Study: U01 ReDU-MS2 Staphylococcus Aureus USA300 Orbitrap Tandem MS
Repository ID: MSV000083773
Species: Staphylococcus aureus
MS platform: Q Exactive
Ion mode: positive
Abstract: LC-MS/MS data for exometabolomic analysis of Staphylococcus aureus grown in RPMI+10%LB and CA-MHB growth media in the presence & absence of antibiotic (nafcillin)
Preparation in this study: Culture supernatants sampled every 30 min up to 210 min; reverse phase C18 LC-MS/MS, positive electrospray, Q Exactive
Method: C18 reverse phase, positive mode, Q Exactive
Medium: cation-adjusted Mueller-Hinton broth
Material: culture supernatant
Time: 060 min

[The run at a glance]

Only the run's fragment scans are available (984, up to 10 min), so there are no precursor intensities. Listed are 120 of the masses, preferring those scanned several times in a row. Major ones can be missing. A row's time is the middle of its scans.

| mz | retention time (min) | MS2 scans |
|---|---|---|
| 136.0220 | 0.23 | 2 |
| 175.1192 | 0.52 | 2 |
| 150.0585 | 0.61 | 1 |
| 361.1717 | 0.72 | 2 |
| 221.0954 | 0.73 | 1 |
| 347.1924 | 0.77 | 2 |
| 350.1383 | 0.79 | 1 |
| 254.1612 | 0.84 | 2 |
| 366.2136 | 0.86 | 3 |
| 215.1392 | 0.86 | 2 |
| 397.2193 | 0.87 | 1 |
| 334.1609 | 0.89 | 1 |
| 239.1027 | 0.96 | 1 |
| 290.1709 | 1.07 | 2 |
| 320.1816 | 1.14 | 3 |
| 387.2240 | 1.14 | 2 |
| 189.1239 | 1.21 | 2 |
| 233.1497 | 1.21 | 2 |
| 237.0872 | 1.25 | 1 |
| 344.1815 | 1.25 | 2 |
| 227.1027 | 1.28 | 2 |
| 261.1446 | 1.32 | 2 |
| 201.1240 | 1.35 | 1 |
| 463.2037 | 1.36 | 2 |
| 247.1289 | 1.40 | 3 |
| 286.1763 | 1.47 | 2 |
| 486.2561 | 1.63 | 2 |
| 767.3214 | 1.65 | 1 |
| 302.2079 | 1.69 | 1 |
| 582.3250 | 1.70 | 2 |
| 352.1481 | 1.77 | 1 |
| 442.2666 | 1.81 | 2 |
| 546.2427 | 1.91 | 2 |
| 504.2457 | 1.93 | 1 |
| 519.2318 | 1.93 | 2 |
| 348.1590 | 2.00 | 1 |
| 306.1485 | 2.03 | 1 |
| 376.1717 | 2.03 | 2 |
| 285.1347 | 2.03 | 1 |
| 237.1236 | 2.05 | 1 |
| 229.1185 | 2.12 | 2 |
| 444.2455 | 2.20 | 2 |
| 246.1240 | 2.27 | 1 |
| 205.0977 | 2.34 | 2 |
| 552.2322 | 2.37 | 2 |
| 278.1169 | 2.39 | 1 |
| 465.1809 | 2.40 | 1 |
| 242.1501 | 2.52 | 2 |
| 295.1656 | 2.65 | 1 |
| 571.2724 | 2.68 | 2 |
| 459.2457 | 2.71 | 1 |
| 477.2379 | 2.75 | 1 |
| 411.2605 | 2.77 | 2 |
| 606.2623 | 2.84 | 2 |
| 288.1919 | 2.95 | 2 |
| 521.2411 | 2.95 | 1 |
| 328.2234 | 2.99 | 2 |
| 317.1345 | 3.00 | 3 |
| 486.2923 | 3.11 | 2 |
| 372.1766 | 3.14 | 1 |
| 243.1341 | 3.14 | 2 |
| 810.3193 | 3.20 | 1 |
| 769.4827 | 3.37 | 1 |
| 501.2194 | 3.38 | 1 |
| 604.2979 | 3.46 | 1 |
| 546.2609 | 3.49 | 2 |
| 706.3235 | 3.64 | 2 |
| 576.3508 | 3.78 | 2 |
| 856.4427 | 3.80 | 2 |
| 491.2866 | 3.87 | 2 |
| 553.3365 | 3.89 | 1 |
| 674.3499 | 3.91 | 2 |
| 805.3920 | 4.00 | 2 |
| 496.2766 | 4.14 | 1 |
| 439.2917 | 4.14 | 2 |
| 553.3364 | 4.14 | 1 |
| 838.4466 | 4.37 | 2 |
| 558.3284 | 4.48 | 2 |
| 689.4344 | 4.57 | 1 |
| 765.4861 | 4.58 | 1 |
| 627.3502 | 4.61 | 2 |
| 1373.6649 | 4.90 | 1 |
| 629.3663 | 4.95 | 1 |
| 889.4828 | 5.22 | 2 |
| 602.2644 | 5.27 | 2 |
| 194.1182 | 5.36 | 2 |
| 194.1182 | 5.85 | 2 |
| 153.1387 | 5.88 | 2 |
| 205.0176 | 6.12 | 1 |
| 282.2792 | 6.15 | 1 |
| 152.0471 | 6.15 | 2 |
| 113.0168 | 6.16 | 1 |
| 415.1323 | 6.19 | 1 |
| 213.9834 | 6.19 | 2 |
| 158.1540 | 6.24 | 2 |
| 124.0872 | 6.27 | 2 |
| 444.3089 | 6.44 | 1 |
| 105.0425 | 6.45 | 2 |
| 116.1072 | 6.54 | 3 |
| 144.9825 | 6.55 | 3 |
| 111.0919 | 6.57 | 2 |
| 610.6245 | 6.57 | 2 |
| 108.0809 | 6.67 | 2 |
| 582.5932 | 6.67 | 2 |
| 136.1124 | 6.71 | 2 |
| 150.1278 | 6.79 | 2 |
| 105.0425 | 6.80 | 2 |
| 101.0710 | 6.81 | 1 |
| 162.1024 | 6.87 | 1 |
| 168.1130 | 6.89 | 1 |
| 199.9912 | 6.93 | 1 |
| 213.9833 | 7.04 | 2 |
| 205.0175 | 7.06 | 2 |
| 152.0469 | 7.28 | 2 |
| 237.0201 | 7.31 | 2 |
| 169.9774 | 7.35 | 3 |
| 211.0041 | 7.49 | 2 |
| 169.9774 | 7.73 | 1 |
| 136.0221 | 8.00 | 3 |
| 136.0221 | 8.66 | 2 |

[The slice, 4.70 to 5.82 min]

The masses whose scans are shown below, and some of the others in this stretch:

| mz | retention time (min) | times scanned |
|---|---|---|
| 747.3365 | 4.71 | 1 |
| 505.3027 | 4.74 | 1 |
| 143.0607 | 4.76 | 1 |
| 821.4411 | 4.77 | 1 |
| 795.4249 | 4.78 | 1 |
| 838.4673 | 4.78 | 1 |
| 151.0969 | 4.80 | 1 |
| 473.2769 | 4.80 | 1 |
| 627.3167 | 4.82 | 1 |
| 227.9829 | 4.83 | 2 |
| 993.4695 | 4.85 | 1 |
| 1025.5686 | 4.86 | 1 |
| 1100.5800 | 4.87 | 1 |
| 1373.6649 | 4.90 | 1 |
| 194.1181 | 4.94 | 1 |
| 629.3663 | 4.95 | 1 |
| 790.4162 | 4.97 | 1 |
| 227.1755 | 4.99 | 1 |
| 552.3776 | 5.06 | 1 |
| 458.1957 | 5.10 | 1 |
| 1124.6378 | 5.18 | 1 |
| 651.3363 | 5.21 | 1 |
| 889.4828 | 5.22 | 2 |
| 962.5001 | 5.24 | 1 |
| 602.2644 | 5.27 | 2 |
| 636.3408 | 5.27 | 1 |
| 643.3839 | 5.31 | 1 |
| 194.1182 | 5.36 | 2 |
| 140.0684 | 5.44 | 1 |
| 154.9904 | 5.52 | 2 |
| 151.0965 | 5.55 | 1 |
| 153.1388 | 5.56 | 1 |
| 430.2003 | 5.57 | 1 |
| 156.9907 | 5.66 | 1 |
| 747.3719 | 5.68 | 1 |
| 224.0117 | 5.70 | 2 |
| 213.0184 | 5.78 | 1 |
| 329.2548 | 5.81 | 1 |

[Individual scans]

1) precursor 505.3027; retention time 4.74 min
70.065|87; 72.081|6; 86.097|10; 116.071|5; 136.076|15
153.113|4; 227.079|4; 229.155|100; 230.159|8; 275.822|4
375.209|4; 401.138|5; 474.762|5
Tentatively CCC(C)C(NC(=O)C1CCCN1C(=O)C(NC(=O)C(N)Cc1ccc(O)cc1)C(C)CC)C(=O)O or a related isomer (C26H40N4O6, [M+H]+).
Peaks:
70.065: C4H8N+
72.081: C4H10N+
86.097: C5H12N+
116.071: C5H10NO2+
136.076: C8H10NO+
153.113: C7H13N4+
227.079: C8H11N4O4+
229.155: C11H21N2O3+
375.209: C24H27N2O2+

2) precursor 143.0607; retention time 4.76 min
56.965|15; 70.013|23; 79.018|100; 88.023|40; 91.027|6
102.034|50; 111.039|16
Low-mass fragments fit 102.034 C7H4N+.

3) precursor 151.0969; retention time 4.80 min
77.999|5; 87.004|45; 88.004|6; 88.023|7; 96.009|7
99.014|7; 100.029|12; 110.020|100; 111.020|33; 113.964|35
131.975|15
Best ion formula, uncertain: C6H15O4+. Some main peaks are unassigned, so the spectrum may be mixed.

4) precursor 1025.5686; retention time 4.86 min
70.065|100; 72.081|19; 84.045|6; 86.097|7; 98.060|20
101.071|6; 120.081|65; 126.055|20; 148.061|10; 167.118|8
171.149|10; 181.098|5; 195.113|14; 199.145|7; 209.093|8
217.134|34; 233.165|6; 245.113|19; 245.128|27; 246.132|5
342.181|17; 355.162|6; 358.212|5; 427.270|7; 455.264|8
Best ion formula, uncertain: C50H77N10O13+.
Peaks:
70.065: C4H8N+
72.081: C4H10N+
84.045: C4H6NO+
86.097: C5H12N+
98.060: C5H8NO+
101.071: C4H9N2O+
120.081: C8H10N+
126.055: C6H8NO2+
148.061: C5H10NO4+
167.118: C9H15N2O+
171.149: C9H19N2O+
181.098: C9H13N2O2+
195.113: C10H15N2O2+
199.145: C10H19N2O2+
209.093: C10H13N2O3+
217.134: C13H17N2O+
233.165: C14H21N2O+
245.113: C10H17N2O5+
245.128: C14H17N2O2+
342.181: C19H24N3O3+
355.162: C15H23N4O6+
358.212: C20H28N3O3+

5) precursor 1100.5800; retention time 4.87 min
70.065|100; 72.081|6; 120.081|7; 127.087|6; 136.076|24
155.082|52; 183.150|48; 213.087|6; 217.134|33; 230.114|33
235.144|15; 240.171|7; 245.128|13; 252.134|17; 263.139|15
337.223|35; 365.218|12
Tentatively CCC(C)C(NC(=O)C1CCCN1C(=O)CNC(=O)C1CCCN1C(=O)C(Cc1ccccc1)NC(=O)C1CCCN1C(=O)C(Cc1ccc(O)cc1)NC(=O)C(N)C(C)C)C(=O)N1CCCC1C(=O)NC(CC(N)=O)C(=O)O or a related isomer (C55H77N11O13, [M+H]+).
Peaks:
70.065: C4H8N+
72.081: C4H10N+
120.081: C8H10N+
127.087: C6H11N2O+
136.076: C8H10NO+
155.082: C7H11N2O2+
183.150: C10H19N2O+
213.087: C9H13N2O4+
217.134: C13H17N2O+
230.114: C9H16N3O4+
235.144: C13H19N2O2+
240.171: C12H22N3O2+
245.128: C14H17N2O2+
252.134: C12H18N3O3+
263.139: C14H19N2O3+

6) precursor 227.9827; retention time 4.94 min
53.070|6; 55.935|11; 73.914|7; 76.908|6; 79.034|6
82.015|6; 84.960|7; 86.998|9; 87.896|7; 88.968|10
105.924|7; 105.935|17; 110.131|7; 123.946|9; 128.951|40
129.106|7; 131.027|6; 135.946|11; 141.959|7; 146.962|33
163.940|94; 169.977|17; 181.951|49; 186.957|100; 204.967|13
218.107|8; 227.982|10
Reads as inorganic or metal-containing ion.

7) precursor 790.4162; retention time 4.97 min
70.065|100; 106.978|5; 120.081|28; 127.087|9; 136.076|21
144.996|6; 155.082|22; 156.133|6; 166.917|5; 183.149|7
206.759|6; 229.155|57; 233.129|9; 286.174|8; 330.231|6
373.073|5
Tentatively CCC(C)C(NC(=O)C1CCCN1C(=O)CNC(=O)C1CCCN1C(=O)C(Cc1ccccc1)NC(=O)C1CCCN1C(=O)C(N)Cc1ccc(O)cc1)C(=O)O or a related isomer (C41H55N7O9, [M+H]+).
Peaks:
70.065: C4H8N+
120.081: C8H10N+
127.087: C6H11N2O+
136.076: C8H10NO+
155.082: C7H11N2O2+
183.149: C10H19N2O+
229.155: C11H21N2O3+
233.129: C13H17N2O2+

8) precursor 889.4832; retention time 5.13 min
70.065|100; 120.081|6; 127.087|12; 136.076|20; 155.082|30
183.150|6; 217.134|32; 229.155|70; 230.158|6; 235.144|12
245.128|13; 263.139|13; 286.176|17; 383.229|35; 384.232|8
Tentatively CCC(C)C(NC(=O)C1CCCN1C(=O)CNC(=O)C1CCCN1C(=O)C(Cc1ccccc1)NC(=O)C1CCCN1C(=O)C(Cc1ccc(O)cc1)NC(=O)C(N)C(C)C)C(=O)O or a related isomer (C46H64N8O10, [M+H]+).
Chance of each structure for C46H64N8O10 [M+H]+:
CCC(C)C(NC(=O)C1CCCN1C(=O)CNC(=O)C1CCCN1C(=O)C(Cc1ccccc1)NC(=O)C1CCCN1C(=O)C(Cc1ccc(O)cc1)NC(=O)C(N)C(C)C)C(=O)O, p=0.23
CCC(C)C(NC(=O)C1CCCN1C(=O)CNC(=O)C1CCCN1C(=O)C(Cc1ccccc1)NC(=O)C1CCCN1C(=O)C(NC(=O)C(N)Cc1ccc(O)cc1)C(C)C)C(=O)O (in silico), p=0.03
other, p=0.74
Peaks:
70.065: C4H8N+
120.081: C8H10N+
127.087: C6H11N2O+
136.076: C8H10NO+
155.082: C7H11N2O2+
183.150: C10H19N2O+
217.134: C13H17N2O+
229.155: C11H21N2O3+
235.144: C13H19N2O2+
245.128: C14H17N2O2+
263.139: C14H19N2O3+
286.176: C13H24N3O4+

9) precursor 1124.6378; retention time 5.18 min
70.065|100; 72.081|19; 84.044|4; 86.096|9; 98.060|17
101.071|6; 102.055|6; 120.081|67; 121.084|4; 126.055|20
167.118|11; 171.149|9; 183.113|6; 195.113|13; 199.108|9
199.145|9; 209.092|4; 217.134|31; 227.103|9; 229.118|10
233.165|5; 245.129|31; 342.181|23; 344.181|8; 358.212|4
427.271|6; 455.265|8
Low-mass fragments fit 171.149 C9H19N2O+, 167.118 C9H15N2O+, 126.055 C6H8NO2+, 120.081 C8H10N+, 102.055 C4H8NO2+, 101.071 C4H9N2O+, 98.060 C5H8NO+, 86.096 C5H12N+, 72.081 C4H10N+, 70.065 C4H8N+.

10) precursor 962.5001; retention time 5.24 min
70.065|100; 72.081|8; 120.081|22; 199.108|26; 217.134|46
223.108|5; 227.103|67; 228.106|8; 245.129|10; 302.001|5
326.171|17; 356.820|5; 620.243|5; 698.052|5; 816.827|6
Ion C48H68N9O12+, likely [M+H]+ of C48H67N9O12; structure open.
Chance of each structure for C48H67N9O12 [M+H]+:
CC(NC(=O)C(N)C(C)C)C(=O)N1CCCC1C(=O)NC(Cc1ccccc1)C(=O)N1CCCC1C(=O)NC(CCC(=O)O)C(=O)NC(C(=O)NC(Cc1ccccc1)C(=O)NCC(=O)O)C(C)C (in silico), p=0.10
other, p=0.90
Peaks:
70.065: C4H8N+
72.081: C4H10N+
120.081: C8H10N+
199.108: C9H15N2O3+
217.134: C13H17N2O+
223.108: C11H15N2O3+
227.103: C10H15N2O4+
245.129: C14H17N2O2+
302.001: C7H4N5O9+
326.171: C15H24N3O5+
620.243: C25H34N9O10+

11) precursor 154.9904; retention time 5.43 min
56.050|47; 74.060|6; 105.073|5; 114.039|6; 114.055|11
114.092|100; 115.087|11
No annotation.

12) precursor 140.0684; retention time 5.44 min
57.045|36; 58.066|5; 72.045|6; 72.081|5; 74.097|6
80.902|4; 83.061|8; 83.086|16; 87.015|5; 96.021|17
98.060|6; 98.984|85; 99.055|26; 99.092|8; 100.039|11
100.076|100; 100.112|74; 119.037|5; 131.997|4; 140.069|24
Best ion formula, uncertain: C5H11NNaO2+. Some main peaks are unassigned, so the spectrum may be mixed.

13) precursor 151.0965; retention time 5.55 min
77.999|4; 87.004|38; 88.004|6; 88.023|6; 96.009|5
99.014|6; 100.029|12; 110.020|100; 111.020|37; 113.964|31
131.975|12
Best ion formula, uncertain: C6H15O4+. Some main peaks are unassigned, so the spectrum may be mixed.

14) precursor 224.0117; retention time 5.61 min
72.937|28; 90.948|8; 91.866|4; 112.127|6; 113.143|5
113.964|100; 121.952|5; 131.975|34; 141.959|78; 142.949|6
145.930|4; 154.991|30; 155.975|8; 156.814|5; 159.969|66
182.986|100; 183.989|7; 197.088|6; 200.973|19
Reads as inorganic or metal-containing ion.

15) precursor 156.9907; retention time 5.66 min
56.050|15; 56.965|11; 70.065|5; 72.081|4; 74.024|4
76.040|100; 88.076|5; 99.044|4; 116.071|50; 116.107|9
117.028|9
No confident match or formula.

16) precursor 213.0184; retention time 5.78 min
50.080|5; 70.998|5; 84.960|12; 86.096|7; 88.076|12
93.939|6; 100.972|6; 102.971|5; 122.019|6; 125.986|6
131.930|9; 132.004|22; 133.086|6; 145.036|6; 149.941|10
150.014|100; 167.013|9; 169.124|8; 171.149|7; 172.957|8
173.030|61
No annotation.

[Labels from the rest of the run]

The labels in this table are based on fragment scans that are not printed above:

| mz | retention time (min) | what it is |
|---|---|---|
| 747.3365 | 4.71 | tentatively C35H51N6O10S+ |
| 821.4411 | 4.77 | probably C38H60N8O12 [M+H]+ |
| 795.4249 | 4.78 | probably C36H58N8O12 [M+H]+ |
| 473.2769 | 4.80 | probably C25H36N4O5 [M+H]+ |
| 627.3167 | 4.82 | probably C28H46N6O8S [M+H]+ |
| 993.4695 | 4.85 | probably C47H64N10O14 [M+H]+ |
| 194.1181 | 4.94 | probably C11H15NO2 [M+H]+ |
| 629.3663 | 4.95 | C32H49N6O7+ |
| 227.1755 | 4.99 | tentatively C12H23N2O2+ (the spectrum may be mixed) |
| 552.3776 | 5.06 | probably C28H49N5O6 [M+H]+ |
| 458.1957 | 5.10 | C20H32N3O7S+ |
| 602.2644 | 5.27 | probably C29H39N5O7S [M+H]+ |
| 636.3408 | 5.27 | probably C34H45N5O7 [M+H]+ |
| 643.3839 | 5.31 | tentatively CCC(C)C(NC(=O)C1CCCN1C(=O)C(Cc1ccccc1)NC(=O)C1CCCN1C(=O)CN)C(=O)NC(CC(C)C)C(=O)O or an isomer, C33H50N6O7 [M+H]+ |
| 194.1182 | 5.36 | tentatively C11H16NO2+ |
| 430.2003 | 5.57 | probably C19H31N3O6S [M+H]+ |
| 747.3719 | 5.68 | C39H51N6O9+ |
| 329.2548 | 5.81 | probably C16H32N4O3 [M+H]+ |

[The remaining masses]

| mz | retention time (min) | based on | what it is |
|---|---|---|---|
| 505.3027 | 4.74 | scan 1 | tentatively CCC(C)C(NC(=O)C1CCCN1C(=O)C(NC(=O)C(N)Cc1ccc(O)cc1)C(C)CC)C(=O)O or an isomer, C26H40N4O6 [M+H]+ |
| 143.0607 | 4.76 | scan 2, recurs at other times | unknown (perhaps background, or a peak's tail) |
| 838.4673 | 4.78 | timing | probably [M+NH4]+ of the molecule that gives 821.4411 (C38H60N8O12) |
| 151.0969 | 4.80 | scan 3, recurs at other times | tentatively C6H15O4+ (the spectrum may be mixed) (perhaps background, or a peak's tail) |
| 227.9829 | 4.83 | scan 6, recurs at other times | probably an inorganic or metal-containing ion (perhaps background, or a peak's tail) |
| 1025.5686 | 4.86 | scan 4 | tentatively C50H77N10O13+ |
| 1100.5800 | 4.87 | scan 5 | tentatively CCC(C)C(NC(=O)C1CCCN1C(=O)CNC(=O)C1CCCN1C(=O)C(Cc1ccccc1)NC(=O)C1CCCN1C(=O)C(Cc1ccc(O)cc1)NC(=O)C(N)C(C)C)C(=O)N1CCCC1C(=O)NC(CC(N)=O)C(=O)O or an isomer, C55H77N11O13 [M+H]+ |
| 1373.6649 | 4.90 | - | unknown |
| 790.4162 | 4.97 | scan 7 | tentatively CCC(C)C(NC(=O)C1CCCN1C(=O)CNC(=O)C1CCCN1C(=O)C(Cc1ccccc1)NC(=O)C1CCCN1C(=O)C(N)Cc1ccc(O)cc1)C(=O)O or an isomer, C41H55N7O9 [M+H]+ |
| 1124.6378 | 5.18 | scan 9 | unknown |
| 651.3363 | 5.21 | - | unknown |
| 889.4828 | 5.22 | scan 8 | tentatively CCC(C)C(NC(=O)C1CCCN1C(=O)CNC(=O)C1CCCN1C(=O)C(Cc1ccccc1)NC(=O)C1CCCN1C(=O)C(Cc1ccc(O)cc1)NC(=O)C(N)C(C)C)C(=O)O or an isomer, C46H64N8O10 [M+H]+ |
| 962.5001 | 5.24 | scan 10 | probably C48H67N9O12 [M+H]+ |
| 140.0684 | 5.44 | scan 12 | tentatively C5H11NNaO2+ (the spectrum may be mixed) |
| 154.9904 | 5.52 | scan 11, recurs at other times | unknown (perhaps background, or a peak's tail) |
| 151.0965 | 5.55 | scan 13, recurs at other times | tentatively C6H15O4+ (the spectrum may be mixed) (perhaps background, or a peak's tail) |
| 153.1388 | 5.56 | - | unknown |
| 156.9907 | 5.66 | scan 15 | unknown |
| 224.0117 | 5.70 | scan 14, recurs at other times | probably an inorganic or metal-containing ion (perhaps background, or a peak's tail) |
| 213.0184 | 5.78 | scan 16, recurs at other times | unknown (perhaps background, or a peak's tail) |

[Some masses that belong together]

- At 4.77 min, 2 masses probably come from one molecule, C38H60N8O12: 821.4411 [M+H]+ and 838.4673 [M+NH4]+.